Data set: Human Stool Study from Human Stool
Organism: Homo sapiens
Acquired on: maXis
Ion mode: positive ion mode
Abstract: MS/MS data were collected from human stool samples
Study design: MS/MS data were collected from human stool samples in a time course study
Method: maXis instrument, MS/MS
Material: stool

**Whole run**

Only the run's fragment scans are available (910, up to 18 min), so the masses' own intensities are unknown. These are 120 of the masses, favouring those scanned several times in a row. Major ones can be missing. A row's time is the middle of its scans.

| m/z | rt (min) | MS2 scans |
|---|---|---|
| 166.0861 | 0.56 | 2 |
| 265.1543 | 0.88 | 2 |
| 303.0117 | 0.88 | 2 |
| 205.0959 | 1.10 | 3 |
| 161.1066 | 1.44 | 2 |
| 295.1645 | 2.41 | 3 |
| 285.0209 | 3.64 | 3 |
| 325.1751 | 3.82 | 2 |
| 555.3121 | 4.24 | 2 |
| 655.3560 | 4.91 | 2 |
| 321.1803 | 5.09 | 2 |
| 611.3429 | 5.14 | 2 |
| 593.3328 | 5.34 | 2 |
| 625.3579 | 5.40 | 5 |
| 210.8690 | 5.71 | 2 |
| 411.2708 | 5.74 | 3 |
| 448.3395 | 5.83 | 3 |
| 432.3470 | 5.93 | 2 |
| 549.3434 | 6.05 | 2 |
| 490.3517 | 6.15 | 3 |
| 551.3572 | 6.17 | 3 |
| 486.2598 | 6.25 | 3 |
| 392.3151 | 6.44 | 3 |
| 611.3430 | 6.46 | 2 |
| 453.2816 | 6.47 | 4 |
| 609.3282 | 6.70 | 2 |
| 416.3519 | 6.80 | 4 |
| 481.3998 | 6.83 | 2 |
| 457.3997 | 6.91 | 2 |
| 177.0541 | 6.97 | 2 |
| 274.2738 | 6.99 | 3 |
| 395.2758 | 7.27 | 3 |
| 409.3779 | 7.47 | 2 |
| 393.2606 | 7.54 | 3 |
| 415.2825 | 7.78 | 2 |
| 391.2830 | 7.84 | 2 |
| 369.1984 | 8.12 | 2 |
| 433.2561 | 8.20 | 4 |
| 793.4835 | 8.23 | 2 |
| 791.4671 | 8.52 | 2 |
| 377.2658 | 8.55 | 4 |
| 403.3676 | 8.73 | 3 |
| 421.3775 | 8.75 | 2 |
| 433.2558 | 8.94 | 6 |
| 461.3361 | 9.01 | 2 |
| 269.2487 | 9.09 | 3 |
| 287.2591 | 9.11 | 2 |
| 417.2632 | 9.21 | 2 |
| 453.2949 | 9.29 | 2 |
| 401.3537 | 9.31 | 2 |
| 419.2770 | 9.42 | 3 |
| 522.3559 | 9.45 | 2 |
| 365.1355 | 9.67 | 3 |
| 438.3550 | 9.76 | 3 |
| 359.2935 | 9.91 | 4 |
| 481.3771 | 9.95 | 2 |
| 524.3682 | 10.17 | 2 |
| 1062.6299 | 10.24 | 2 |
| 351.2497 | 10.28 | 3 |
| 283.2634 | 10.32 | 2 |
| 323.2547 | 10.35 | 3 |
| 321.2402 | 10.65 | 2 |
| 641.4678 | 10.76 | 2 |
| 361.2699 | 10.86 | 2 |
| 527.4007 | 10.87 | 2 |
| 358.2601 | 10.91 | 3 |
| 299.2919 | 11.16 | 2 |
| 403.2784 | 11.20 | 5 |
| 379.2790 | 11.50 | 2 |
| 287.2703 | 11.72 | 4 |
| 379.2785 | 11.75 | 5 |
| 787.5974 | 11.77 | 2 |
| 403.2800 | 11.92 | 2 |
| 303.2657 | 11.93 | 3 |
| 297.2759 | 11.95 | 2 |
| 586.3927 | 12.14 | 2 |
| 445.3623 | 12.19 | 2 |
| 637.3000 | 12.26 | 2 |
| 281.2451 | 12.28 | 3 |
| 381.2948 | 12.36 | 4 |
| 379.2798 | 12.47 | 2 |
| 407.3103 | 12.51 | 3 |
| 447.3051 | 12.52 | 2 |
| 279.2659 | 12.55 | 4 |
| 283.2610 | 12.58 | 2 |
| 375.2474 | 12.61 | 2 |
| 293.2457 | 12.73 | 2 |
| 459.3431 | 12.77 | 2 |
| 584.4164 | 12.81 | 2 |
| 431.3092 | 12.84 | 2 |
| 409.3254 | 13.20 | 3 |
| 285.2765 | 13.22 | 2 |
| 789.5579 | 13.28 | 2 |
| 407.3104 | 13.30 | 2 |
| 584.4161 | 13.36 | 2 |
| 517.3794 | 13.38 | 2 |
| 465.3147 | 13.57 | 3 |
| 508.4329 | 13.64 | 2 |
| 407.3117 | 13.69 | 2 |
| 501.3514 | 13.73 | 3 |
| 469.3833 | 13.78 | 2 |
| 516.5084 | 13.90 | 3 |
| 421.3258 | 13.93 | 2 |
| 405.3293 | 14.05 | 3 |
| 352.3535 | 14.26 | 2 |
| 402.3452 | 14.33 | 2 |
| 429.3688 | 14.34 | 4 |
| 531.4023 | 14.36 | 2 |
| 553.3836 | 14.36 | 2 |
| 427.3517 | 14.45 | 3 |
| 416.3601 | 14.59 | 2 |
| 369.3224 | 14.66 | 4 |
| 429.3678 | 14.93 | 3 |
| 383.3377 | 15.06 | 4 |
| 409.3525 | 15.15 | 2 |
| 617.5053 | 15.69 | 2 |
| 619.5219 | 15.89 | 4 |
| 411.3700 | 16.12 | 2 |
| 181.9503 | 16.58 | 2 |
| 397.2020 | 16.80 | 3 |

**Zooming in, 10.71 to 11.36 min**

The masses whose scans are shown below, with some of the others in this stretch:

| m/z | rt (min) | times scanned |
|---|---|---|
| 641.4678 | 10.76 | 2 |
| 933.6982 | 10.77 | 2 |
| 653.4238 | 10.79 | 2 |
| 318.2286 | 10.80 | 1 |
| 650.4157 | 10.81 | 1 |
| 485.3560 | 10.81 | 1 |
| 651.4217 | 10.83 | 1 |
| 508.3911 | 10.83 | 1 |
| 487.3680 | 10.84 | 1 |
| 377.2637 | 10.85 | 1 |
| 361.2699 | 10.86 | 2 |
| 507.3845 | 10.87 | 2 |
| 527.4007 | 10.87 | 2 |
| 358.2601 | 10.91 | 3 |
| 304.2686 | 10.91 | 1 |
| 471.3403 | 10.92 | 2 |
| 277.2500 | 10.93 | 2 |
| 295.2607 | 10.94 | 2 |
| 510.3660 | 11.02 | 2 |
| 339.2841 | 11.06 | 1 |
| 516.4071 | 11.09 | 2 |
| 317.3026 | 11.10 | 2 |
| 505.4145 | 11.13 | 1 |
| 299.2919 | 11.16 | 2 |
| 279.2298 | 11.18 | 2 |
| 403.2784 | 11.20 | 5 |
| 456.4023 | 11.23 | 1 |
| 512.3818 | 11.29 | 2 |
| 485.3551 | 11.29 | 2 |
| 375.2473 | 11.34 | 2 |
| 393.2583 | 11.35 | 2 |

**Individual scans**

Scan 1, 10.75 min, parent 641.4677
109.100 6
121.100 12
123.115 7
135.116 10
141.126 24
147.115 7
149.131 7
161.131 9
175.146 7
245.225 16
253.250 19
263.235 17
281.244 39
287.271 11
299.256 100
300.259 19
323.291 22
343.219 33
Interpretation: Tentative formulas, best first: C40H66O4P+, score 0.08.

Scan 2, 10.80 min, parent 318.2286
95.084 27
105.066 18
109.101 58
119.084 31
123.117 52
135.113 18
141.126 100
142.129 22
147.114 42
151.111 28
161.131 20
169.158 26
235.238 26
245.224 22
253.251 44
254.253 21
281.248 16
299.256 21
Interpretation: Best ion formula, uncertain: C16H32NO5+. The call may need more than this one scan. Estimated probability 0.58.
Ranked candidates for C16H28O5 [M+NH4]+: dimethyl 3-oxotetradecanedioate, COC(=O)CCCCCCCCCCC(=O)CC(=O)OC 0.18; not listed 0.82
Annotated peaks: m/z 95.084 C7H11+; m/z 109.101 C8H13+; m/z 119.084 C9H11+; m/z 123.117 C9H15+ loss of C7H17NO5; m/z 141.126 C9H17O+ loss of C7H15NO4; m/z 151.111 C10H15O+; m/z 161.131 C12H17+; m/z 169.158 C11H21O+ loss of C5H11NO4

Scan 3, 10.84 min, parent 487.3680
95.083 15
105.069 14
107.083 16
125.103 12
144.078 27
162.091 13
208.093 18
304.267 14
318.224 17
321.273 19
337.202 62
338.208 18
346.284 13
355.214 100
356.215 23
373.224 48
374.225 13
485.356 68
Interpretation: Unknown.

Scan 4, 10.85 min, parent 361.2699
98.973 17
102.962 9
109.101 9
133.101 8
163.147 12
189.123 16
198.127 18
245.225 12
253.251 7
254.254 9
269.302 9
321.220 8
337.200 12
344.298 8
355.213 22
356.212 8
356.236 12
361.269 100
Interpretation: Fragments with one fitting formula: 109.101 C8H13+.

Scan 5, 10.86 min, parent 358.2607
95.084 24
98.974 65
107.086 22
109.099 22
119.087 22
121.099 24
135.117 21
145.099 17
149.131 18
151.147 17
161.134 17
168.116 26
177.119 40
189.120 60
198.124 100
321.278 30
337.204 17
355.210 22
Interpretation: Fragments with one fitting formula: 135.117 C10H15+, 107.086 C8H11+.

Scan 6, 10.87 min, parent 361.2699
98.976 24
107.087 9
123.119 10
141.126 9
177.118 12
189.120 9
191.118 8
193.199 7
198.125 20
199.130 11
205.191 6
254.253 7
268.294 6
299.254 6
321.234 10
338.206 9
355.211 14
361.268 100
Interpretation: No confident match or formula.

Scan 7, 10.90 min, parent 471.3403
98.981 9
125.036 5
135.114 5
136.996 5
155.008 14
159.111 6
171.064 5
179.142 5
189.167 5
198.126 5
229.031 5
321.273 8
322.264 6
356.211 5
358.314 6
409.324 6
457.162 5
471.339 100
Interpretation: Best ion formula, uncertain: C30H47O4+. A better scan would help confirm this.

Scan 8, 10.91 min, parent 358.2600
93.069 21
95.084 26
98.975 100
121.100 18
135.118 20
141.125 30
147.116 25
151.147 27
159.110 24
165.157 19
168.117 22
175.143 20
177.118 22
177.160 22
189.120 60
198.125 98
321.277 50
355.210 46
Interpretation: Fragments with one fitting formula: 135.118 C10H15+.

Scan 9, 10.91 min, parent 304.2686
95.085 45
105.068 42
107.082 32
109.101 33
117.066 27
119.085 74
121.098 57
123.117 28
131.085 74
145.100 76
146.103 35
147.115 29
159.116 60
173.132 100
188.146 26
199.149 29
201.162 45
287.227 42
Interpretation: Unknown.

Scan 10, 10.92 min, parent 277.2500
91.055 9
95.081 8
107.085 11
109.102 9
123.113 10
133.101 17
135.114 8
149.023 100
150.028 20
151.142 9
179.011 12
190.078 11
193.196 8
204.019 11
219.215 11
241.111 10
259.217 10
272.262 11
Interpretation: Best ion formula, uncertain: C19H33O+. A better scan would help confirm this. Some main peaks are unassigned, so the spectrum may be mixed.

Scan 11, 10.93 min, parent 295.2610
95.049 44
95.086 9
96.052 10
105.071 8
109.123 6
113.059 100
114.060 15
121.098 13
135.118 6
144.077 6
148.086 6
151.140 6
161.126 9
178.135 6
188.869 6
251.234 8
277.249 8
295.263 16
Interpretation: Best ion formula, uncertain: C19H35O2+. Estimated probability 0.72.
Annotated peaks: m/z 95.049 C6H7O+; m/z 95.086 C7H11+; m/z 105.071 C8H9+; m/z 113.059 C6H9O2+ loss of C13H26; m/z 135.118 C10H15+ loss of C9H20O2; m/z 251.234 C17H31O+ loss of C2H4O; m/z 277.249 C19H33O+ loss of H2O; m/z 295.263 C19H35O2+ precursor

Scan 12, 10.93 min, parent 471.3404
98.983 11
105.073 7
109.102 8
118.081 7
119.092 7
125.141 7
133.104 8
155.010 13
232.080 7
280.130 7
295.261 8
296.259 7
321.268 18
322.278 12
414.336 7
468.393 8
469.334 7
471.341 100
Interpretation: Best ion formula, uncertain: C30H47O4+. A better scan would help confirm this.

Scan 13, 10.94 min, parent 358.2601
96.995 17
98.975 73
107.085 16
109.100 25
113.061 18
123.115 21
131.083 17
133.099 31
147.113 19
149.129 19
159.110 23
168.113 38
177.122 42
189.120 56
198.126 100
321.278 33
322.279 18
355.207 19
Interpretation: No confident match or formula.

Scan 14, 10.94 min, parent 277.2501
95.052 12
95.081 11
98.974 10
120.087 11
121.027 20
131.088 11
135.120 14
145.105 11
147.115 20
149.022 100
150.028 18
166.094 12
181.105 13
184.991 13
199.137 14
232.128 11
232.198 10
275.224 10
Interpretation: Best ion formula, uncertain: C19H33O+. A better scan would help confirm this. Some main peaks are unassigned, so the spectrum may be mixed.

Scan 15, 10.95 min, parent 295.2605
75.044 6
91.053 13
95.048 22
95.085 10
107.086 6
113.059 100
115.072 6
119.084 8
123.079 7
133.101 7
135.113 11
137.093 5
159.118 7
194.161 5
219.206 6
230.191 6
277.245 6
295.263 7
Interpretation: Best ion formula, uncertain: C19H35O2+. Estimated probability 0.78.
Annotated peaks: m/z 75.044 C3H7O2+; m/z 91.053 C7H7+; m/z 95.048 C6H7O+; m/z 95.085 C7H11+; m/z 107.086 C8H11+ loss of C11H24O2; m/z 113.059 C6H9O2+ loss of C13H26; m/z 119.084 C9H11+; m/z 123.079 C8H11O+ loss of C11H24O; m/z 133.101 C10H13+; m/z 295.263 C19H35O2+ precursor

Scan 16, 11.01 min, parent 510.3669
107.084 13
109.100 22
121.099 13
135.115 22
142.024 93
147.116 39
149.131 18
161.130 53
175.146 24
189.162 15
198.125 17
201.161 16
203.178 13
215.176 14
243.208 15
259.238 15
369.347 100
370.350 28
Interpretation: [M+H]+ of C29H52NO4P; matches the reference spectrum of CC(C)CCCC(C)C1CCC2C3CC=C4CC(OP(=O)(O)OCCN)CCC4(C)C3CCC12C.
Annotated peaks: m/z 107.084 C8H11+; m/z 109.100 C8H13+; m/z 135.115 C10H15+; m/z 142.024 C2H9NO4P+; m/z 147.116 C11H15+; m/z 149.131 C11H17+; m/z 161.130 C12H17+; m/z 175.146 C13H19+; m/z 189.162 C14H21+; m/z 201.161 C15H21+; m/z 203.178 C15H23+; m/z 243.208 C18H27+; m/z 259.238 C19H31+; m/z 369.347 C27H45+ loss of C2H8NO4P

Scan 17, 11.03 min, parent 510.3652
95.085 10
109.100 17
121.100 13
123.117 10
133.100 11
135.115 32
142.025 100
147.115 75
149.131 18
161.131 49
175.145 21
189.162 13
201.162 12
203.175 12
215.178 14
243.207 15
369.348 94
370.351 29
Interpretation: Tentatively CC(C)CCCC(C)C1CCC2C3CC=C4CC(OP(=O)(O)OCCN)CCC4(C)C3CCC12C (C29H52NO4P, [M+H]+). Estimated probability 0.57. Class: Steroids and steroid derivatives.
Ranked candidates for C29H52NO4P [M+H]+: CC(C)CCCC(C)C1CCC2C3CC=C4CC(OP(=O)(O)OCCN)CCC4(C)C3CCC12C 0.57; CC(C)CCCC(C)C1CCC2C3CC=C4CC(NCCOP(=O)(O)O)CCC4(C)C3CCC12C (in silico) 0.04; not listed 0.39
Annotated peaks: m/z 95.085 C7H11+; m/z 109.100 C8H13+; m/z 121.100 C9H13+; m/z 123.117 C9H15+; m/z 133.100 C10H13+; m/z 135.115 C10H15+; m/z 142.025 C2H9NO4P+; m/z 147.115 C11H15+; m/z 149.131 C11H17+; m/z 161.131 C12H17+; m/z 175.145 C13H19+; m/z 189.162 C14H21+; m/z 201.162 C15H21+; m/z 215.178 C16H23+; m/z 369.348 C27H45+ loss of C2H8NO4P

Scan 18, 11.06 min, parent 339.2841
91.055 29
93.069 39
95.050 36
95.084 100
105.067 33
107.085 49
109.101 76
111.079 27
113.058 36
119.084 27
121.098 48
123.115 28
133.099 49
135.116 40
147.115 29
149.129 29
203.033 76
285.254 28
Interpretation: Mass differences fit 3 H2O to 285.254.

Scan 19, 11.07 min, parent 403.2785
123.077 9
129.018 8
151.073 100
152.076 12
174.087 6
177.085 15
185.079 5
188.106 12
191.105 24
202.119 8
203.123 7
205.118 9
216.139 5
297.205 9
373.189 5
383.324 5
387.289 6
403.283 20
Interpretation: Best ion formula, uncertain: C25H39O4+. A better scan would help confirm this. Estimated probability 0.72.
Annotated peaks: m/z 129.018 C5H5O4+; m/z 151.073 C9H11O2+; m/z 185.079 C9H13O4+; m/z 191.105 C12H15O2+; m/z 297.205 C17H29O4+ loss of C8H10

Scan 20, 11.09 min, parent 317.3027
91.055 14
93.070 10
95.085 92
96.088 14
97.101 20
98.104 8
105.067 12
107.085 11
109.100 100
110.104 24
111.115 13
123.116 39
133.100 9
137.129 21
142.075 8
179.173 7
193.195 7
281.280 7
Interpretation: Likely formula C19H40O3 ([M+H]+, ion C19H41O3+). Estimated probability 0.92. Class: Fatty Acyls.
Annotated peaks: m/z 93.070 C7H9+; m/z 95.085 C7H11+; m/z 97.101 C7H13+; m/z 107.085 C8H11+; m/z 109.100 C8H13+; m/z 111.115 C8H15+; m/z 123.116 C9H15+; m/z 281.280 C19H37O+ loss of 2 H2O

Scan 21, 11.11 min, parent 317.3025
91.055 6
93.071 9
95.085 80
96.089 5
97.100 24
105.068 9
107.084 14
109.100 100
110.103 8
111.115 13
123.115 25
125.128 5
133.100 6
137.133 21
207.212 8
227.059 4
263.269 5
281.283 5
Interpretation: Likely formula C19H40O3 ([M+H]+, ion C19H41O3+). Estimated probability 0.94. Class: Fatty Acyls.
Annotated peaks: m/z 93.071 C7H9+; m/z 95.085 C7H11+; m/z 97.100 C7H13+; m/z 107.084 C8H11+; m/z 109.100 C8H13+; m/z 111.115 C8H15+; m/z 123.115 C9H15+; m/z 137.133 C10H17+; m/z 263.269 C19H35+ loss of 3 H2O; m/z 281.283 C19H37O+ loss of 2 H2O

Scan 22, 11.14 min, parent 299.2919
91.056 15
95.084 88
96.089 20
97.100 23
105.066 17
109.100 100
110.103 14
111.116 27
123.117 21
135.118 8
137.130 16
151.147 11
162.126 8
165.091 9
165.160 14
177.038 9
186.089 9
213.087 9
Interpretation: Elutes with scan 20, and the two masses fit one molecule, C19H40O3, as [M+H]+ there and [M+H-H2O]+ here. That would make the ion C19H39O2+.
Ranked candidates for C19H38O2 [M+H]+: pristanate, CC(C)CCCC(C)CCCC(C)CCCC(C)C(=O)O 0.22; not listed 0.78
Annotated peaks: m/z 95.084 C7H11+; m/z 97.100 C7H13+; m/z 109.100 C8H13+; m/z 111.116 C8H15+ loss of C11H24O2; m/z 123.117 C9H15+; m/z 135.118 C10H15+; m/z 151.147 C11H19+

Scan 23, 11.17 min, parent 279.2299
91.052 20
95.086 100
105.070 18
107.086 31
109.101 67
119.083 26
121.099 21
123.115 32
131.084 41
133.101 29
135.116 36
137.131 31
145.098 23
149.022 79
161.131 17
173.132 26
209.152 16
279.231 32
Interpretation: Ion formula C18H31O2+; adduct and structure open. Estimated probability 0.99.
Annotated peaks: m/z 91.052 C7H7+ loss of C11H24O2; m/z 95.086 C7H11+ loss of C11H20O2; m/z 105.070 C8H9+ loss of C10H22O2; m/z 107.086 C8H11+ loss of C10H20O2; m/z 109.101 C8H13+ loss of C10H18O2; m/z 119.083 C9H11+ loss of C9H20O2; m/z 121.099 C9H13+ loss of C9H18O2; m/z 123.115 C9H15+ loss of C9H16O2; m/z 131.084 C10H11+; m/z 133.101 C10H13+ loss of C8H18O2; m/z 135.116 C10H15+ loss of C8H16O2; m/z 137.131 C10H17+ loss of C8H14O2; m/z 161.131 C12H17+ loss of C6H14O2; m/z 209.152 C13H21O2+ loss of C5H10; m/z 279.231 C18H31O2+ precursor

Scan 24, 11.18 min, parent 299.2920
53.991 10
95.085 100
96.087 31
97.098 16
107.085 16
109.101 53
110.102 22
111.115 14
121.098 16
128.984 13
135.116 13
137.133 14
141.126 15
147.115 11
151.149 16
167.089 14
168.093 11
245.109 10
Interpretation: Comes out with scan 20, and the two masses fit one molecule, C19H40O3, as [M+H]+ there and [M+H-H2O]+ here. The ion is then C19H39O2+.
Ranked candidates for C19H38O2 [M+H]+: Methyl stearate, CCCCCCCCCCCCCCCCCC(=O)OC 0.27; pristanate, CC(C)CCCC(C)CCCC(C)CCCC(C)C(=O)O 0.04; not listed 0.69
Annotated peaks: m/z 95.085 C7H11+; m/z 107.085 C8H11+; m/z 109.101 C8H13+; m/z 111.115 C8H15+ loss of C11H24O2; m/z 135.116 C10H15+; m/z 137.133 C10H17+; m/z 141.126 C9H17O+ loss of C10H22O; m/z 151.149 C11H19+

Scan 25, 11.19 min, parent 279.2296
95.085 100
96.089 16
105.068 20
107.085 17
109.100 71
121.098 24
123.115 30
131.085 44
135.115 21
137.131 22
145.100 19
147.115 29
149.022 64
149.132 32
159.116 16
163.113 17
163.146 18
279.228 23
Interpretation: Best ion formula, uncertain: C18H31O2+. A better scan would help confirm this. Estimated probability 0.90.
Annotated peaks: m/z 95.085 C7H11+ loss of C11H20O2; m/z 105.068 C8H9+ loss of C10H22O2; m/z 107.085 C8H11+ loss of C10H20O2; m/z 109.100 C8H13+ loss of C10H18O2; m/z 123.115 C9H15+ loss of C9H16O2; m/z 131.085 C10H11+; m/z 135.115 C10H15+ loss of C8H16O2; m/z 137.131 C10H17+ loss of C8H14O2; m/z 145.100 C11H13+; m/z 147.115 C11H15+ loss of C7H16O2; m/z 149.132 C11H17+ loss of C7H14O2; m/z 163.113 C11H15O+ loss of C7H16O; m/z 163.146 C12H19+ loss of C6H12O2; m/z 279.228 C18H31O2+ precursor

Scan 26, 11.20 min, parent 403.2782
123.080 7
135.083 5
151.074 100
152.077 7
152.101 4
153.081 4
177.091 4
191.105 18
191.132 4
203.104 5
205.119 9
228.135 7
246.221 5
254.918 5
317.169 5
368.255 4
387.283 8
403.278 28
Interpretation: Best ion formula, uncertain: C25H39O4+. A better scan would help confirm this. Estimated probability 0.76.
Annotated peaks: m/z 123.080 C8H11O+; m/z 151.074 C9H11O2+; m/z 177.091 C11H13O2+; m/z 191.105 C12H15O2+; m/z 203.104 C13H15O2+; m/z 205.119 C13H17O2+ loss of C12H22O2; m/z 403.278 C25H39O4+ precursor

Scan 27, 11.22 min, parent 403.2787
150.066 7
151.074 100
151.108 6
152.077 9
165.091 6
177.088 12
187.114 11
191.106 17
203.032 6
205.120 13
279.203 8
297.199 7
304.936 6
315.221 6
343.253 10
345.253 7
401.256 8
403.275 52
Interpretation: Tentative formulas, best first: C20H39N2O6+, score 0.11.

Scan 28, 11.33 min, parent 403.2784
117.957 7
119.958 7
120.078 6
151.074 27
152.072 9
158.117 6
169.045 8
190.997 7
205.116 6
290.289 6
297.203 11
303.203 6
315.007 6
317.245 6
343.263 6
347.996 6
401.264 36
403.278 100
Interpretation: Best ion formula, uncertain: C25H39O4+. A better scan would help confirm this.

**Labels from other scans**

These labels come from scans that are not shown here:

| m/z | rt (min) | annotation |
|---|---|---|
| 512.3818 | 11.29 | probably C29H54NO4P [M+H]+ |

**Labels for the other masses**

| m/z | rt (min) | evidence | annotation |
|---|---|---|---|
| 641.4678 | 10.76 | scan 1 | unknown |
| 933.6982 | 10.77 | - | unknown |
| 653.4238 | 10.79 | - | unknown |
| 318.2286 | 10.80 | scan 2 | tentatively C16H32NO5+ |
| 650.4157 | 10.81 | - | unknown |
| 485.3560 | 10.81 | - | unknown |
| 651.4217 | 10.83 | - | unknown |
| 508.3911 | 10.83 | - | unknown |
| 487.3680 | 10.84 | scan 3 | unknown |
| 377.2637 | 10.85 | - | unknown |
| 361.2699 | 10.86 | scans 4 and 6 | unknown |
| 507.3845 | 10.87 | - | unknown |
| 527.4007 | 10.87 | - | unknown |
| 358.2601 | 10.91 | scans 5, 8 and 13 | unknown |
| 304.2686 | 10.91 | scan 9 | unknown |
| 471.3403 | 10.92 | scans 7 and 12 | tentatively C30H47O4+ |
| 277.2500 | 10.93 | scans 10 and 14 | tentatively C19H33O+ (the spectrum may be mixed) |
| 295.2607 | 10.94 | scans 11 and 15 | tentatively C19H35O2+ |
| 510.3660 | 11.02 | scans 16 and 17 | putatively CC(C)CCCC(C)C1CCC2C3CC=C4CC(OP(=O)(O)OCCN)CCC4(C)C3CCC12C, C29H52NO4P [M+H]+ |
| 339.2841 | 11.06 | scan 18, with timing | probably [M+Na]+ of the molecule that gives 317.3026 (C19H40O3) |
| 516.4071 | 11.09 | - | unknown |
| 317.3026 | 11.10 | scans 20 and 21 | probably C19H40O3 [M+H]+ |
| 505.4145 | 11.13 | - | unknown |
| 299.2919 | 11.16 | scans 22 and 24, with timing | probably [M+H-H2O]+ of the molecule that gives 317.3026 (C19H40O3) |
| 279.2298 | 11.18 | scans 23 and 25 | C18H31O2+ |
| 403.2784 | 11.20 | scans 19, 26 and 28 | tentatively C25H39O4+ |
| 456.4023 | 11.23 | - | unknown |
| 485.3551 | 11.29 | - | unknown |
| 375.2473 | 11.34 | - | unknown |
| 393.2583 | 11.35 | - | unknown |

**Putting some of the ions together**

- At 11.10 min, 3 masses probably come from one molecule, C19H40O3: 317.3026 [M+H]+, 339.2841 [M+Na]+ and 299.2919 [M+H-H2O]+.